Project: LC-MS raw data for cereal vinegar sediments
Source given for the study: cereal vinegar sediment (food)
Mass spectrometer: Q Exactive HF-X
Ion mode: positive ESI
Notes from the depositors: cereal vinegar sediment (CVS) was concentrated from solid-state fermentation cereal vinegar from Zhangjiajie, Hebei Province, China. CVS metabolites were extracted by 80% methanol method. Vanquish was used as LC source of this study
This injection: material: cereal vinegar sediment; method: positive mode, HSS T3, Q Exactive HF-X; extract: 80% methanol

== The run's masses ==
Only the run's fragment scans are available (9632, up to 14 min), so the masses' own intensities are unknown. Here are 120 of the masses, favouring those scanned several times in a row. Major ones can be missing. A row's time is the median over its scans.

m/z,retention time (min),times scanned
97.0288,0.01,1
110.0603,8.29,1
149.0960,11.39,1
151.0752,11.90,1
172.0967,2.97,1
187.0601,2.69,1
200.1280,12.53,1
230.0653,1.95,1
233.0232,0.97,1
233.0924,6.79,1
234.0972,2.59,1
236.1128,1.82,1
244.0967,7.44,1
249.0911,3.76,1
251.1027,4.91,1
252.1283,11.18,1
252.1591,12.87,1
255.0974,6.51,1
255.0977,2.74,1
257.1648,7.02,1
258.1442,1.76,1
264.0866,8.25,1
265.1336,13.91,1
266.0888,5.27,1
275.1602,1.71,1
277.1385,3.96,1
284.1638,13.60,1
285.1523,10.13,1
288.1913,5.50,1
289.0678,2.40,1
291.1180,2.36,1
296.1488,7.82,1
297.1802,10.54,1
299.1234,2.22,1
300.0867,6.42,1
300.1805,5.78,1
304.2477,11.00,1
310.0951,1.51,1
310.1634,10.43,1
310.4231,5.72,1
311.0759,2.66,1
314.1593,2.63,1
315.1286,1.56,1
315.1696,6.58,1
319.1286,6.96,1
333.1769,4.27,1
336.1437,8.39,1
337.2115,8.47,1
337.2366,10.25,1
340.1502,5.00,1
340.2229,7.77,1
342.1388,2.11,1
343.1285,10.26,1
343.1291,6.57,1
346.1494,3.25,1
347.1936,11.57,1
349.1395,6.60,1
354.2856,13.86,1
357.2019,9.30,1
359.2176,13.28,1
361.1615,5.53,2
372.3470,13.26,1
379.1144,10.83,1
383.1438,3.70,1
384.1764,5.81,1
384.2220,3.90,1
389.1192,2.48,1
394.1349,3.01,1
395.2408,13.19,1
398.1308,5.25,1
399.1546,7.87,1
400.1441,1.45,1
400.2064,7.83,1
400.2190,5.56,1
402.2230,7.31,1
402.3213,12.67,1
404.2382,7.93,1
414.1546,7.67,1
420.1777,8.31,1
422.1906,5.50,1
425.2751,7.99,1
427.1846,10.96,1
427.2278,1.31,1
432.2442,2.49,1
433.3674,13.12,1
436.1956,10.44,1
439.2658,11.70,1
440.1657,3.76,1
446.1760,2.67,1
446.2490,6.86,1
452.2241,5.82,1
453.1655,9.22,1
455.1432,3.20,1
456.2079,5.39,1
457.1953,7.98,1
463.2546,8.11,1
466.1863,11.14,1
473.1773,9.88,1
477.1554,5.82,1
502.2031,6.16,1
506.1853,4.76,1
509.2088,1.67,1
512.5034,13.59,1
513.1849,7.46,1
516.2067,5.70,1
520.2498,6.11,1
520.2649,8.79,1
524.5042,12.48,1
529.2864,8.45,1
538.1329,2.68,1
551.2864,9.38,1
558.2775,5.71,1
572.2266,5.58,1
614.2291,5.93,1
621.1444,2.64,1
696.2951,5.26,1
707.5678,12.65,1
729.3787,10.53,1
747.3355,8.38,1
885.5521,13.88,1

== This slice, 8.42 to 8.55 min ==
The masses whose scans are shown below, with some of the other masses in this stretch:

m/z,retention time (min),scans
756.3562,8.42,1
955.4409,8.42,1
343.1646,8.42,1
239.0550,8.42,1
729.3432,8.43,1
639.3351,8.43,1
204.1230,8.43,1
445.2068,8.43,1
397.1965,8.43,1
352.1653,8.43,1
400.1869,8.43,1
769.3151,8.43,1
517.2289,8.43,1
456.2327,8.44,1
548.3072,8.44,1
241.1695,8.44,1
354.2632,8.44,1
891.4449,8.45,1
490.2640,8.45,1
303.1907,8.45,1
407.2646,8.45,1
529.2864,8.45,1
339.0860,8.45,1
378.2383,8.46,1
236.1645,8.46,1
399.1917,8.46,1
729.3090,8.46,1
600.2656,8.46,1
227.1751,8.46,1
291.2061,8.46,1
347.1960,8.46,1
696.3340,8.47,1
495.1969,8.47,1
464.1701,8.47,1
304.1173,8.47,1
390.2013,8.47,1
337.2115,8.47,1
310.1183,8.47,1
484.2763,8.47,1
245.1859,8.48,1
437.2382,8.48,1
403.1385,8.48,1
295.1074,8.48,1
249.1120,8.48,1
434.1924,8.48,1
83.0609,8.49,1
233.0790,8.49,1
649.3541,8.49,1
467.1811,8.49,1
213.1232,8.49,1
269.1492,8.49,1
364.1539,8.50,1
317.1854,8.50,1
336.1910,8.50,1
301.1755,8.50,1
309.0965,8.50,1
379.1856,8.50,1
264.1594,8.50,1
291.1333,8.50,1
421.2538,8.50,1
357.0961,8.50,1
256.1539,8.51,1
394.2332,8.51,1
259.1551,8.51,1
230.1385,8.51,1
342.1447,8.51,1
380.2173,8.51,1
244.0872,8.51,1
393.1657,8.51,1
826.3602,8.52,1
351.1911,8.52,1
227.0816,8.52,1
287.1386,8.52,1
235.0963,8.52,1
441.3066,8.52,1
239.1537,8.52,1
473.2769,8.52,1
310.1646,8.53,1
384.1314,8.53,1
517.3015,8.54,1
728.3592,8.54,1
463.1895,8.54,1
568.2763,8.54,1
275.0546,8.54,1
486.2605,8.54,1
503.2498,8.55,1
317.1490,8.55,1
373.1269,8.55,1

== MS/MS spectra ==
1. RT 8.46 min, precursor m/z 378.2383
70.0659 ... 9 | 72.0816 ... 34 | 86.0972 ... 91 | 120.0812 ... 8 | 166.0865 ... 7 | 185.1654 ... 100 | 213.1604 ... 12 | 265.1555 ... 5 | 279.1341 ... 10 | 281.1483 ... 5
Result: Ion C20H32N3O4+, likely [M+H]+ of C20H31N3O4; structure open. Likely class: Polypeptides.
Fragment ions:
  m/z 70.0659 C4H8N+
  m/z 72.0816 C4H10N+
  m/z 86.0972 C5H12N+
  m/z 120.0812 C8H10N+
  m/z 166.0865 C9H12NO2+
  m/z 185.1654 C10H21N2O+
  m/z 213.1604 C11H21N2O2+
  m/z 265.1555 C14H21N2O3+
Candidates for C20H31N3O4 [M+H]+, with the chance of each:
  Ile-Val-Phe, CCC(C)C(N)C(=O)NC(C(=O)NC(Cc1ccccc1)C(=O)O)C(C)C (44%)
  Leu-Val-Phe, CC(C)CC(N)C(=O)NC(C(=O)NC(Cc1ccccc1)C(=O)O)C(C)C (4%)
  Val-Ile-Phe, CCC(C)C(NC(=O)C(N)C(C)C)C(=O)NC(Cc1ccccc1)C(=O)O (3%)
  something else (49%)

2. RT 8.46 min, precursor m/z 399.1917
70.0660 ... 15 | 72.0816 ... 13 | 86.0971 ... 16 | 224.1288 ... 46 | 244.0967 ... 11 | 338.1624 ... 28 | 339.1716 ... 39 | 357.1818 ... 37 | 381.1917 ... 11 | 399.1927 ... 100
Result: Tentative composition C22H27N2O5+.
Fragment ions:
  m/z 70.0660 C4H8N+
  m/z 72.0816 C4H10N+
  m/z 86.0971 C5H12N+
  m/z 224.1288 C12H18NO3+
  m/z 339.1716 C20H23N2O3+
  m/z 357.1818 C20H25N2O4+
  m/z 399.1927 precursor

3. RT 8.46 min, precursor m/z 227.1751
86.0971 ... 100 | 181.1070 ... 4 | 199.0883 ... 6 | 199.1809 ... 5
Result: Composition C12H23N2O2+; not identified further.
Fragment ions:
  m/z 86.0971 C5H12N+
  m/z 199.1809 C11H23N2O+

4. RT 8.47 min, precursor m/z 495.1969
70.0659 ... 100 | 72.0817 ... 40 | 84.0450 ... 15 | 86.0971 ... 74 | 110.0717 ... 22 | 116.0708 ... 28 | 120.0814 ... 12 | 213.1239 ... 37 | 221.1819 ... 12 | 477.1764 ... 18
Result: Fragments with one fitting formula: 120.0814 C8H10N+, 116.0708 C5H10NO2+, 110.0717 C5H8N3+, 86.0971 C5H12N+, 84.0450 C4H6NO+, 70.0659 C4H8N+.

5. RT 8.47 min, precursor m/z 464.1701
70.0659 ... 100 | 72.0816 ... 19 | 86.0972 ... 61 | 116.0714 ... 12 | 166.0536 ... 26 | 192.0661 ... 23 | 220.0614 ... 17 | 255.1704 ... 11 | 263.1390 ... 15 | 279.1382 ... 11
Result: Fragments with one fitting formula: 116.0714 C5H10NO2+, 86.0972 C5H12N+, 72.0816 C4H10N+, 70.0659 C4H8N+.

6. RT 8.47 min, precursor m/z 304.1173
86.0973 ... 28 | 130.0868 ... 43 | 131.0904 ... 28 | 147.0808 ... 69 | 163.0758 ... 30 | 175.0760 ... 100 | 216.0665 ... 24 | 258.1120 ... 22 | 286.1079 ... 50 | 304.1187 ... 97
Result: Tentative composition C16H18NO5+.
Fragment ions:
  m/z 86.0973 C5H12N+
  m/z 130.0868 C6H12NO2+
  m/z 147.0808 C10H11O+
  m/z 163.0758 C10H11O2+
  m/z 175.0760 C11H11O2+
  m/z 216.0665 C12H10NO3+
  m/z 286.1079 C16H16NO4+
  m/z 304.1187 precursor

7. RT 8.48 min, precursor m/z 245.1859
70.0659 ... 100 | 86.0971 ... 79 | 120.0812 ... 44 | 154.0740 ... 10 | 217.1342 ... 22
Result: Ion C12H25N2O3+, likely [M+H]+ of C12H24N2O3; structure open. Likely class: Carboxylic acids and derivatives.
Fragment ions:
  m/z 70.0659 C4H8N+
  m/z 86.0971 C5H12N+
  m/z 120.0812 C8H10N+
Candidates for C12H24N2O3 [M+H]+, with the chance of each:
  Isoleucylisoleucine, CCC(C)C(N)C(=O)NC(C(=O)O)C(C)CC (8%)
  H-Leu-Ile-OH, CCC(C)C(NC(=O)C(N)CC(C)C)C(=O)O (6%)
  Leucylleucine, CC(C)CC(N)C(=O)NC(CC(C)C)C(=O)O (5%)
  H-Ile-Leu-OH, CCC(C)C(N)C(=O)NC(CC(C)C)C(=O)O (4%)
  something else (77%)

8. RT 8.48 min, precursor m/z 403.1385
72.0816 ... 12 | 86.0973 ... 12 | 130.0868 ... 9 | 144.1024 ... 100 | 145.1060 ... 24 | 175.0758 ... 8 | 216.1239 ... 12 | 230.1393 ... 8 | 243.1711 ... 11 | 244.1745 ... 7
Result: Fragments with one fitting formula: 144.1024 C7H14NO2+, 130.0868 C6H12NO2+, 86.0973 C5H12N+, 72.0816 C4H10N+.

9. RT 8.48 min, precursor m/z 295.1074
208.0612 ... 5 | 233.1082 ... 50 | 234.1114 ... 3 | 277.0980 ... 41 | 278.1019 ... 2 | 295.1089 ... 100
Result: C17H15N2O3+ fits the precursor's mass; [M+H]+ of C17H14N2O3. Structure not assigned.
Fragment ions:
  m/z 233.1082 C16H13N2+
  m/z 277.0980 C17H13N2O2+
  m/z 295.1089 precursor

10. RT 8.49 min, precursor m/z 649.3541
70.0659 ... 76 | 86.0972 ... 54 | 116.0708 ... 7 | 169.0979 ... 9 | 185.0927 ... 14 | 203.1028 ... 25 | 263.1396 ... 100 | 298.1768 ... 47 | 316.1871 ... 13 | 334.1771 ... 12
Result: Composition C31H49N6O9+; not identified further. Likely class: Polypeptides.
Fragment ions:
  m/z 70.0659 C4H8N+
  m/z 86.0972 C5H12N+
  m/z 116.0708 C5H10NO2+
  m/z 169.0979 C8H13N2O2+
  m/z 185.0927 C8H13N2O3+
  m/z 203.1028 C8H15N2O4+
  m/z 263.1396 C14H19N2O3+
  m/z 298.1768 C14H24N3O4+
  m/z 334.1771 C17H24N3O4+

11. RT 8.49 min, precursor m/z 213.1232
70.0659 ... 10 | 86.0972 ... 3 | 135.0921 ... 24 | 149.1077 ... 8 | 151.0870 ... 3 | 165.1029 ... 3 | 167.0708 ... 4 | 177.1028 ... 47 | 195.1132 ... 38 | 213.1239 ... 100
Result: Composition C10H17N2O3+; not identified further. Likely class: Diazines.
Fragment ions:
  m/z 70.0659 C4H8N+
  m/z 86.0972 C5H12N+
  m/z 135.0921 C8H11N2+
  m/z 149.1077 C9H13N2+
  m/z 151.0870 C8H11N2O+
  m/z 165.1029 C9H13N2O+
  m/z 167.0708 C9H11O3+
  m/z 177.1028 C10H13N2O+
  m/z 195.1132 C10H15N2O2+
  m/z 213.1239 precursor

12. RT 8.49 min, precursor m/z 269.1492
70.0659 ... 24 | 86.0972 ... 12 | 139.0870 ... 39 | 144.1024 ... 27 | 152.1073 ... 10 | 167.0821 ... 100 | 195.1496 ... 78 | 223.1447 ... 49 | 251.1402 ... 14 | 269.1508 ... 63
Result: Ion C13H21N2O4+, likely [M+H]+ of C13H20N2O4; structure open.
Fragment ions:
  m/z 70.0659 C4H8N+
  m/z 86.0972 C5H12N+
  m/z 139.0870 C7H11N2O+
  m/z 144.1024 C7H14NO2+
  m/z 152.1073 C9H14NO+
  m/z 167.0821 C8H11N2O2+
  m/z 195.1496 C11H19N2O+
  m/z 223.1447 C12H19N2O2+
  m/z 251.1402 C13H19N2O3+
  m/z 269.1508 precursor

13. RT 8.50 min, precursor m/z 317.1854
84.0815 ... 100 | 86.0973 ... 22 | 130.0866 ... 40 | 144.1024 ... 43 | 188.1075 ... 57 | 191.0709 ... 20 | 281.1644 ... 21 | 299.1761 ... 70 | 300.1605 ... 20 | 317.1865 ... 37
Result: Ion C18H25N2O3+, likely [M+H]+ of C18H24N2O3; structure open.
Fragment ions:
  m/z 84.0815 C5H10N+
  m/z 86.0973 C5H12N+
  m/z 130.0866 C6H12NO2+
  m/z 144.1024 C7H14NO2+
  m/z 188.1075 C12H14NO+
  m/z 191.0709 C11H11O3+
  m/z 299.1761 C18H23N2O2+
  m/z 300.1605 C18H22NO3+
  m/z 317.1865 precursor

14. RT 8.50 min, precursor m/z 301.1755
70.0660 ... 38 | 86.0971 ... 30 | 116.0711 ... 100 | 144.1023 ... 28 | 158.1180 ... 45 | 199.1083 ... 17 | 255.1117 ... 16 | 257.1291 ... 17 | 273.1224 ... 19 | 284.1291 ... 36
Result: Ion C14H25N2O5+, likely [M+H]+ of C14H24N2O5; structure open. Likely class: Carboxylic acids and derivatives.
Fragment ions:
  m/z 70.0660 C4H8N+
  m/z 86.0971 C5H12N+
  m/z 116.0711 C5H10NO2+
  m/z 144.1023 C7H14NO2+
  m/z 158.1180 C8H16NO2+
  m/z 199.1083 C9H15N2O3+
  m/z 255.1117 C12H17NO5+•

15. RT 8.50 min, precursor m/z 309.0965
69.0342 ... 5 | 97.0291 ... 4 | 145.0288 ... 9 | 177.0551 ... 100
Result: Composition C15H17O7+; not identified further.
Fragment ions:
  m/z 69.0342 C4H5O+
  m/z 97.0291 C5H5O2+
  m/z 145.0288 C9H5O2+
  m/z 177.0551 C10H9O3+

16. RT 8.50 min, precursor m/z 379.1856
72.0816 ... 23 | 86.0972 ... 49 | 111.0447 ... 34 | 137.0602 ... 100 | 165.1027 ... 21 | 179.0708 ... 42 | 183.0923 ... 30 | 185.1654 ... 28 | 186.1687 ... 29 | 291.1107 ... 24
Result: Fragments with one fitting formula: 165.1027 C9H13N2O+, 111.0447 C6H7O2+, 86.0972 C5H12N+, 72.0816 C4H10N+. Tentative formulas, best first: C19H27N2O6+ 0.21.

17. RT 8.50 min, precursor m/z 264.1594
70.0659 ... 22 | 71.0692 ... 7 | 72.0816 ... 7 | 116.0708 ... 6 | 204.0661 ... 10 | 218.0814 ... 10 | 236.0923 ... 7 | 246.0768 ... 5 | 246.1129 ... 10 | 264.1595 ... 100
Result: Composition C15H22NO3+; not identified further.
Fragment ions:
  m/z 70.0659 C4H8N+
  m/z 72.0816 C4H10N+
  m/z 116.0708 C5H10NO2+
  m/z 264.1595 precursor

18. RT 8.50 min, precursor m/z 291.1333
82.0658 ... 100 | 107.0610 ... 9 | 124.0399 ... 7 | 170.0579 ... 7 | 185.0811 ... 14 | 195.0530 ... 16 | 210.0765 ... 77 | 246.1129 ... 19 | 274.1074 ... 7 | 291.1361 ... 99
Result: Tentative composition C15H19N2O4+. A better scan would help confirm this.
Fragment ions:
  m/z 82.0658 C5H8N+
  m/z 107.0610 C6H7N2+
  m/z 124.0399 C6H6NO2+
  m/z 185.0811 C9H13O4+
  m/z 195.0530 C9H9NO4+•
  m/z 210.0765 C10H12NO4+
  m/z 246.1129 C14H16NO3+
  m/z 291.1361 precursor

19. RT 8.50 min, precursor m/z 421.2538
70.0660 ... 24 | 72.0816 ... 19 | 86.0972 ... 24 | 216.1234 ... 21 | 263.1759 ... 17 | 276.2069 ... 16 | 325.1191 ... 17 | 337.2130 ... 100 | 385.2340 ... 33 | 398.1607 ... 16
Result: Ion C19H37N2O8+, likely [M+H]+ of C19H36N2O8; structure open.
Fragment ions:
  m/z 70.0660 C4H8N+
  m/z 72.0816 C4H10N+
  m/z 86.0972 C5H12N+
  m/z 216.1234 C10H18NO4+
  m/z 337.2130 C18H29N2O4+
  m/z 385.2340 C19H33N2O6+

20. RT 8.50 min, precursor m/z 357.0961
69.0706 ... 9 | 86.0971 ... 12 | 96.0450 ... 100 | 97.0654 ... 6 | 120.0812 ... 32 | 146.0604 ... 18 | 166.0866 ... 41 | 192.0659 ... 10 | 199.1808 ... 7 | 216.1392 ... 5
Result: Fragments with one fitting formula: 146.0604 C9H8NO+, 120.0812 C8H10N+, 97.0654 C6H9O+, 96.0450 C5H6NO+, 86.0971 C5H12N+, 69.0706 C5H9+.

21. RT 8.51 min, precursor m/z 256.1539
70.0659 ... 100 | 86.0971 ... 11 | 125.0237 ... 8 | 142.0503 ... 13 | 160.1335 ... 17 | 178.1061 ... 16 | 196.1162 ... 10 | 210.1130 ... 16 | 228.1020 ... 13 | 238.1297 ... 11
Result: Tentative composition C13H22NO4+. Another ion of the same compound would help confirm this.
Fragment ions:
  m/z 70.0659 C4H8N+
  m/z 86.0971 C5H12N+
  m/z 125.0237 C6H5O3+
  m/z 142.0503 C6H8NO3+
  m/z 160.1335 C8H18NO2+
  m/z 210.1130 C11H16NO3+

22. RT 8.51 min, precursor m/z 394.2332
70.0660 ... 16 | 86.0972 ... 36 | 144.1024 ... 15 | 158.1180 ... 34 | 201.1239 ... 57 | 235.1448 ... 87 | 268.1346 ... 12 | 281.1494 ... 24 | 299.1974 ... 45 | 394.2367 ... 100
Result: Tentative composition C20H32N3O5+.
Fragment ions:
  m/z 70.0660 C4H8N+
  m/z 86.0972 C5H12N+
  m/z 144.1024 C7H14NO2+
  m/z 158.1180 C8H16NO2+
  m/z 201.1239 C9H17N2O3+
  m/z 235.1448 C13H19N2O2+
  m/z 268.1346 C17H18NO2+
  m/z 299.1974 C15H27N2O4+
  m/z 394.2367 precursor

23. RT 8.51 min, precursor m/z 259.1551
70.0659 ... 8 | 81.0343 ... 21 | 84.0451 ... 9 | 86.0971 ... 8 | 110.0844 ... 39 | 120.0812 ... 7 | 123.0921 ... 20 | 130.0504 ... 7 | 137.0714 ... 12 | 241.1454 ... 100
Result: Formula C14H18N4O ([M+H]+), rings plus double bonds: 8. No structure assigned.
Fragment ions:
  m/z 70.0659 C4H8N+
  m/z 81.0343 C5H5O+
  m/z 84.0451 C4H6NO+
  m/z 86.0971 C5H12N+
  m/z 120.0812 C8H10N+
  m/z 123.0921 C7H11N2+
  m/z 137.0714 C7H9N2O+
  m/z 241.1454 C14H17N4+

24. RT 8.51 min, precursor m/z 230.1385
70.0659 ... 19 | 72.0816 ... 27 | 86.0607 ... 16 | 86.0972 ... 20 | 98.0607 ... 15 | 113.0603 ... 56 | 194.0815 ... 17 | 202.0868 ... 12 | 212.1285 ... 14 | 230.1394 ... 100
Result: Composition C11H20NO4+; not identified further.
Fragment ions:
  m/z 70.0659 C4H8N+
  m/z 72.0816 C4H10N+
  m/z 86.0607 C4H8NO+
  m/z 86.0972 C5H12N+
  m/z 98.0607 C5H8NO+
  m/z 113.0603 C6H9O2+
  m/z 212.1285 C11H18NO3+
  m/z 230.1394 precursor

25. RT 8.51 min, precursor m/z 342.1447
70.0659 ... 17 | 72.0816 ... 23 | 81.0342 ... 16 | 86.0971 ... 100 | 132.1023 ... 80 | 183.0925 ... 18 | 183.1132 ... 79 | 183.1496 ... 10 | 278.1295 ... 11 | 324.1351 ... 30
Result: Tentative composition C18H20N3O4+.
Fragment ions:
  m/z 70.0659 C4H8N+
  m/z 72.0816 C4H10N+
  m/z 81.0342 C5H5O+
  m/z 86.0971 C5H12N+
  m/z 132.1023 C6H14NO2+
  m/z 183.0925 C12H11N2+
  m/z 183.1132 C9H15N2O2+
  m/z 278.1295 C17H16N3O+
  m/z 324.1351 C18H18N3O3+

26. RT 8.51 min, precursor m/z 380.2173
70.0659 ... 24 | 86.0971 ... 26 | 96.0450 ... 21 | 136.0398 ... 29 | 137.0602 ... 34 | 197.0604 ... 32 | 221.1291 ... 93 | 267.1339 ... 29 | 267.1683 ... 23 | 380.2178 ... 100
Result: Fragments with one fitting formula: 96.0450 C5H6NO+, 86.0971 C5H12N+, 70.0659 C4H8N+. Tentative formulas, best first: C19H30N3O5+ 0.27.

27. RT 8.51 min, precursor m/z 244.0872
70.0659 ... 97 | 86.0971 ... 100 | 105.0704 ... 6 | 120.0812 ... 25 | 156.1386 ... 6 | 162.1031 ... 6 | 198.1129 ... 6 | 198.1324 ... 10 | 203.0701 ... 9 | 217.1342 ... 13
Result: Fragments with one fitting formula: 105.0704 C8H9+, 86.0971 C5H12N+, 70.0659 C4H8N+.

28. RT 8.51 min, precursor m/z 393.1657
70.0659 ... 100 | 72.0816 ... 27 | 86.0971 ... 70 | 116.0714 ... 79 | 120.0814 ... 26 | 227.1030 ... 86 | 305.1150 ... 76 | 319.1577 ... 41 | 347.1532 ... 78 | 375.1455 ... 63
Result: Ion C19H25N2O7+, likely [M+H]+ of C19H24N2O7; structure open. A better scan would help confirm this.
Fragment ions:
  m/z 70.0659 C4H8N+
  m/z 72.0816 C4H10N+
  m/z 86.0971 C5H12N+
  m/z 116.0714 C5H10NO2+
  m/z 120.0814 C8H10N+
  m/z 227.1030 C10H15N2O4+
  m/z 305.1150 C15H17N2O5+

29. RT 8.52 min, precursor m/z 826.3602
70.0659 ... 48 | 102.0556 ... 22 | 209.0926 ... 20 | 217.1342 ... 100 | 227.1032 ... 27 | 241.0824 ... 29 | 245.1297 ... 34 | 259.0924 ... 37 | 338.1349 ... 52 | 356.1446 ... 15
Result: Fragments with one fitting formula: 102.0556 C4H8NO2+, 70.0659 C4H8N+.

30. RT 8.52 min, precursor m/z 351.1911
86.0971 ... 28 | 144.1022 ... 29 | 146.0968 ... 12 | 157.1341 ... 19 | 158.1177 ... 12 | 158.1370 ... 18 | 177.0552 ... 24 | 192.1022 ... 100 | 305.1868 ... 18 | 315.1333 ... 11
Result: Ion C18H27N2O5+, likely [M+H]+ of C18H26N2O5; structure open.
Fragment ions:
  m/z 86.0971 C5H12N+
  m/z 144.1022 C7H14NO2+
  m/z 146.0968 C10H12N+
  m/z 157.1341 C8H17N2O+
  m/z 158.1177 C8H16NO2+
  m/z 177.0552 C10H9O3+
  m/z 192.1022 C11H14NO2+
  m/z 305.1868 C17H25N2O3+

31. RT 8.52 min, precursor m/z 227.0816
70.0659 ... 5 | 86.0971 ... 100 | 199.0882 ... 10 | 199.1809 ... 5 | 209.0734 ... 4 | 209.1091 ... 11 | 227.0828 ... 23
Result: Tentative composition C13H11N2O2+. A better scan would help confirm this. Much of the strong signal is not assigned to this ion.

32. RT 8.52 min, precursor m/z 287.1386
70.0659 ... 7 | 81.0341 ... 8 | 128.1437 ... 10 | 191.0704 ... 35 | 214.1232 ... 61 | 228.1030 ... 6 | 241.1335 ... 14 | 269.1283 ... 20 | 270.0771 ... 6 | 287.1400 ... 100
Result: Ion C16H19N2O3+, likely [M+H]+ of C16H18N2O3; structure open.
Fragment ions:
  m/z 70.0659 C4H8N+
  m/z 81.0341 C5H5O+
  m/z 191.0704 C11H11O3+
  m/z 214.1232 C14H16NO+
  m/z 228.1030 C14H14NO2+
  m/z 287.1400 precursor

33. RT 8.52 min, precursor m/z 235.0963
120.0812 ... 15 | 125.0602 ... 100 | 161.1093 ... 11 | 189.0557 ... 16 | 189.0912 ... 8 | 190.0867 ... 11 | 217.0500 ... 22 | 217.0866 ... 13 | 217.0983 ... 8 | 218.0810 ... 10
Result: Mass differences fit H2O to 217.0866, C2H6O to 189.0557. Tentative formulas, best first: C13H15O4+ 0.92. Top candidate: [M+H]+ of C13H14O4. Under C13H15O4+: assigned ions: 217.0866 C13H13O3+, 189.0912 C12H13O2+, 189.0557 C11H9O3+, 125.0602 C7H9O2+.

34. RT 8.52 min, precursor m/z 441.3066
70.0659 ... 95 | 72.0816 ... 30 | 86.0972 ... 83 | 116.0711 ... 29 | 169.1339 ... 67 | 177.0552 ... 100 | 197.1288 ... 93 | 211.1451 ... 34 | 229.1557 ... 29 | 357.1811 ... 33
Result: Ion C22H41N4O5+, likely [M+H]+ of C22H40N4O5; structure open.
Fragment ions:
  m/z 70.0659 C4H8N+
  m/z 72.0816 C4H10N+
  m/z 86.0972 C5H12N+
  m/z 116.0711 C5H10NO2+
  m/z 169.1339 C9H17N2O+
  m/z 177.0552 C10H9O3+
  m/z 197.1288 C10H17N2O2+
  m/z 211.1451 C11H19N2O2+
  m/z 229.1557 C11H21N2O3+

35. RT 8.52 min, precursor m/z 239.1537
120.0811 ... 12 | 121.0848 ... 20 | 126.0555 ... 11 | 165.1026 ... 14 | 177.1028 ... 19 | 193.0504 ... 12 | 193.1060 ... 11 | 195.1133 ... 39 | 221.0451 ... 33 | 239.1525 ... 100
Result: Fragments with one fitting formula: 120.0811 C8H10N+.

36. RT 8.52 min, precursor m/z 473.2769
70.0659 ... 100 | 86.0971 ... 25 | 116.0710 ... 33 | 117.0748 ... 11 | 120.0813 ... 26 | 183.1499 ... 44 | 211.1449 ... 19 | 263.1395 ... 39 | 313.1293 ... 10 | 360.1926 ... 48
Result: Ion C25H37N4O5+, likely [M+H]+ of C25H36N4O5; structure open.
Fragment ions:
  m/z 70.0659 C4H8N+
  m/z 86.0971 C5H12N+
  m/z 116.0710 C5H10NO2+
  m/z 120.0813 C8H10N+
  m/z 183.1499 C10H19N2O+
  m/z 211.1449 C11H19N2O2+
  m/z 263.1395 C14H19N2O3+
  m/z 360.1926 C19H26N3O4+
Candidates for C25H36N4O5 [M+H]+, with the chance of each:
  CCC(C)C(N)C(=O)N1CCCC1C(=O)N1CCCC1C(=O)NC(Cc1ccccc1)C(=O)O (in silico) (12%)
  CC(C)CC(N)C(=O)N1CCCC1C(=O)N1CCCC1C(=O)NC(Cc1ccccc1)C(=O)O (in silico) (6%)
  something else (82%)

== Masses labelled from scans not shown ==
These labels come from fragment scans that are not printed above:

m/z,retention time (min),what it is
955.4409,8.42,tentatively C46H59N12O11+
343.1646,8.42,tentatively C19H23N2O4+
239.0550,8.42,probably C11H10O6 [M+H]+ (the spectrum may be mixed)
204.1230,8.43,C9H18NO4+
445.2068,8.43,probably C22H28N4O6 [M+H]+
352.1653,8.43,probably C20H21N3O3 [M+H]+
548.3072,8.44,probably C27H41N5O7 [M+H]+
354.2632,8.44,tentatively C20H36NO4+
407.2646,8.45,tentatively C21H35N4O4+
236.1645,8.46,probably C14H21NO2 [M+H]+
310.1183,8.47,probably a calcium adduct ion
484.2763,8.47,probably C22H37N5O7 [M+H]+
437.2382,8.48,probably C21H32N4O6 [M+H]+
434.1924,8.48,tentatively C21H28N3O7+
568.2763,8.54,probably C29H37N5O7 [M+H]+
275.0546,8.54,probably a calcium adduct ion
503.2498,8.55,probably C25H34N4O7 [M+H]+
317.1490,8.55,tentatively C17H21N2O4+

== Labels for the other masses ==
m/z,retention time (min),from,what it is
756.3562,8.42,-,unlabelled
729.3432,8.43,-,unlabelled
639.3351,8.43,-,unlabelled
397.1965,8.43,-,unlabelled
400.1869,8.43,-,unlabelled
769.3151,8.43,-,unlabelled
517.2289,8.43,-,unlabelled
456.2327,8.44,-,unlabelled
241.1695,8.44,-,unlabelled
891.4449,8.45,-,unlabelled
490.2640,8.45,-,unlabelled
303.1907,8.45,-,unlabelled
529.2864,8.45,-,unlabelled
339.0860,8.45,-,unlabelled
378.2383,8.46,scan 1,probably C20H31N3O4 [M+H]+
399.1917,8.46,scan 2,tentatively C22H27N2O5+
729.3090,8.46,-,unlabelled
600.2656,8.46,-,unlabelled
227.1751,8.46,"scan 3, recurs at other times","C12H23N2O2+ (perhaps background, or a peak's tail)"
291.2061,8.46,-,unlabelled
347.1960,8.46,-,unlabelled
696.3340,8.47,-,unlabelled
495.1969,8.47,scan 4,unlabelled
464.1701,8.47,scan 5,unlabelled
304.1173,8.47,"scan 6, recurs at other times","tentatively C16H18NO5+ (perhaps background, or a peak's tail)"
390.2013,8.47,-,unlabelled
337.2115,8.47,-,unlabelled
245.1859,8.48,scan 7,probably C12H24N2O3 [M+H]+
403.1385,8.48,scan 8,unlabelled
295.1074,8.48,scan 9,probably C17H14N2O3 [M+H]+
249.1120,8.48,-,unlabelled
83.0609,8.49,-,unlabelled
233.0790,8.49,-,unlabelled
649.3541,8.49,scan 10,C31H49N6O9+
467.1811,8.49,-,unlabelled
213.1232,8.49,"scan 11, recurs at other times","C10H17N2O3+ (perhaps background, or a peak's tail)"
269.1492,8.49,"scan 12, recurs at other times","probably C13H20N2O4 [M+H]+ (perhaps background, or a peak's tail)"
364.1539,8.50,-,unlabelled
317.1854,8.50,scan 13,probably C18H24N2O3 [M+H]+
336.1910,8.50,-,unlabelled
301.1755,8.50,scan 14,probably C14H24N2O5 [M+H]+
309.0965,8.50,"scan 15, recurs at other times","C15H17O7+ (perhaps background, or a peak's tail)"
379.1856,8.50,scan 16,unlabelled
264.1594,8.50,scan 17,C15H22NO3+
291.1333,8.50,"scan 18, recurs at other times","tentatively C15H19N2O4+ (perhaps background, or a peak's tail)"
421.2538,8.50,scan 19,probably C19H36N2O8 [M+H]+
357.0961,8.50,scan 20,unlabelled
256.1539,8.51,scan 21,tentatively C13H22NO4+
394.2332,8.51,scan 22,tentatively C20H32N3O5+
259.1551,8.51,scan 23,probably C14H18N4O [M+H]+
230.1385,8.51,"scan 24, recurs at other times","C11H20NO4+ (perhaps background, or a peak's tail)"
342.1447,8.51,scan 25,tentatively C18H20N3O4+
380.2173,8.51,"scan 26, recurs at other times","unlabelled (perhaps background, or a peak's tail)"
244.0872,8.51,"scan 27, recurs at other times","unlabelled (perhaps background, or a peak's tail)"
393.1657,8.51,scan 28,probably C19H24N2O7 [M+H]+
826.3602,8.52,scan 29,unlabelled
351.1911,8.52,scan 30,probably C18H26N2O5 [M+H]+
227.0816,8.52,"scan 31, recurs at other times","tentatively C13H11N2O2+ (the spectrum may be mixed) (perhaps background, or a peak's tail)"
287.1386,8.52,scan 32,probably C16H18N2O3 [M+H]+
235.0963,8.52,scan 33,unlabelled
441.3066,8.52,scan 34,probably C22H40N4O5 [M+H]+
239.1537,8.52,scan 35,unlabelled
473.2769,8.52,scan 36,probably C25H36N4O5 [M+H]+
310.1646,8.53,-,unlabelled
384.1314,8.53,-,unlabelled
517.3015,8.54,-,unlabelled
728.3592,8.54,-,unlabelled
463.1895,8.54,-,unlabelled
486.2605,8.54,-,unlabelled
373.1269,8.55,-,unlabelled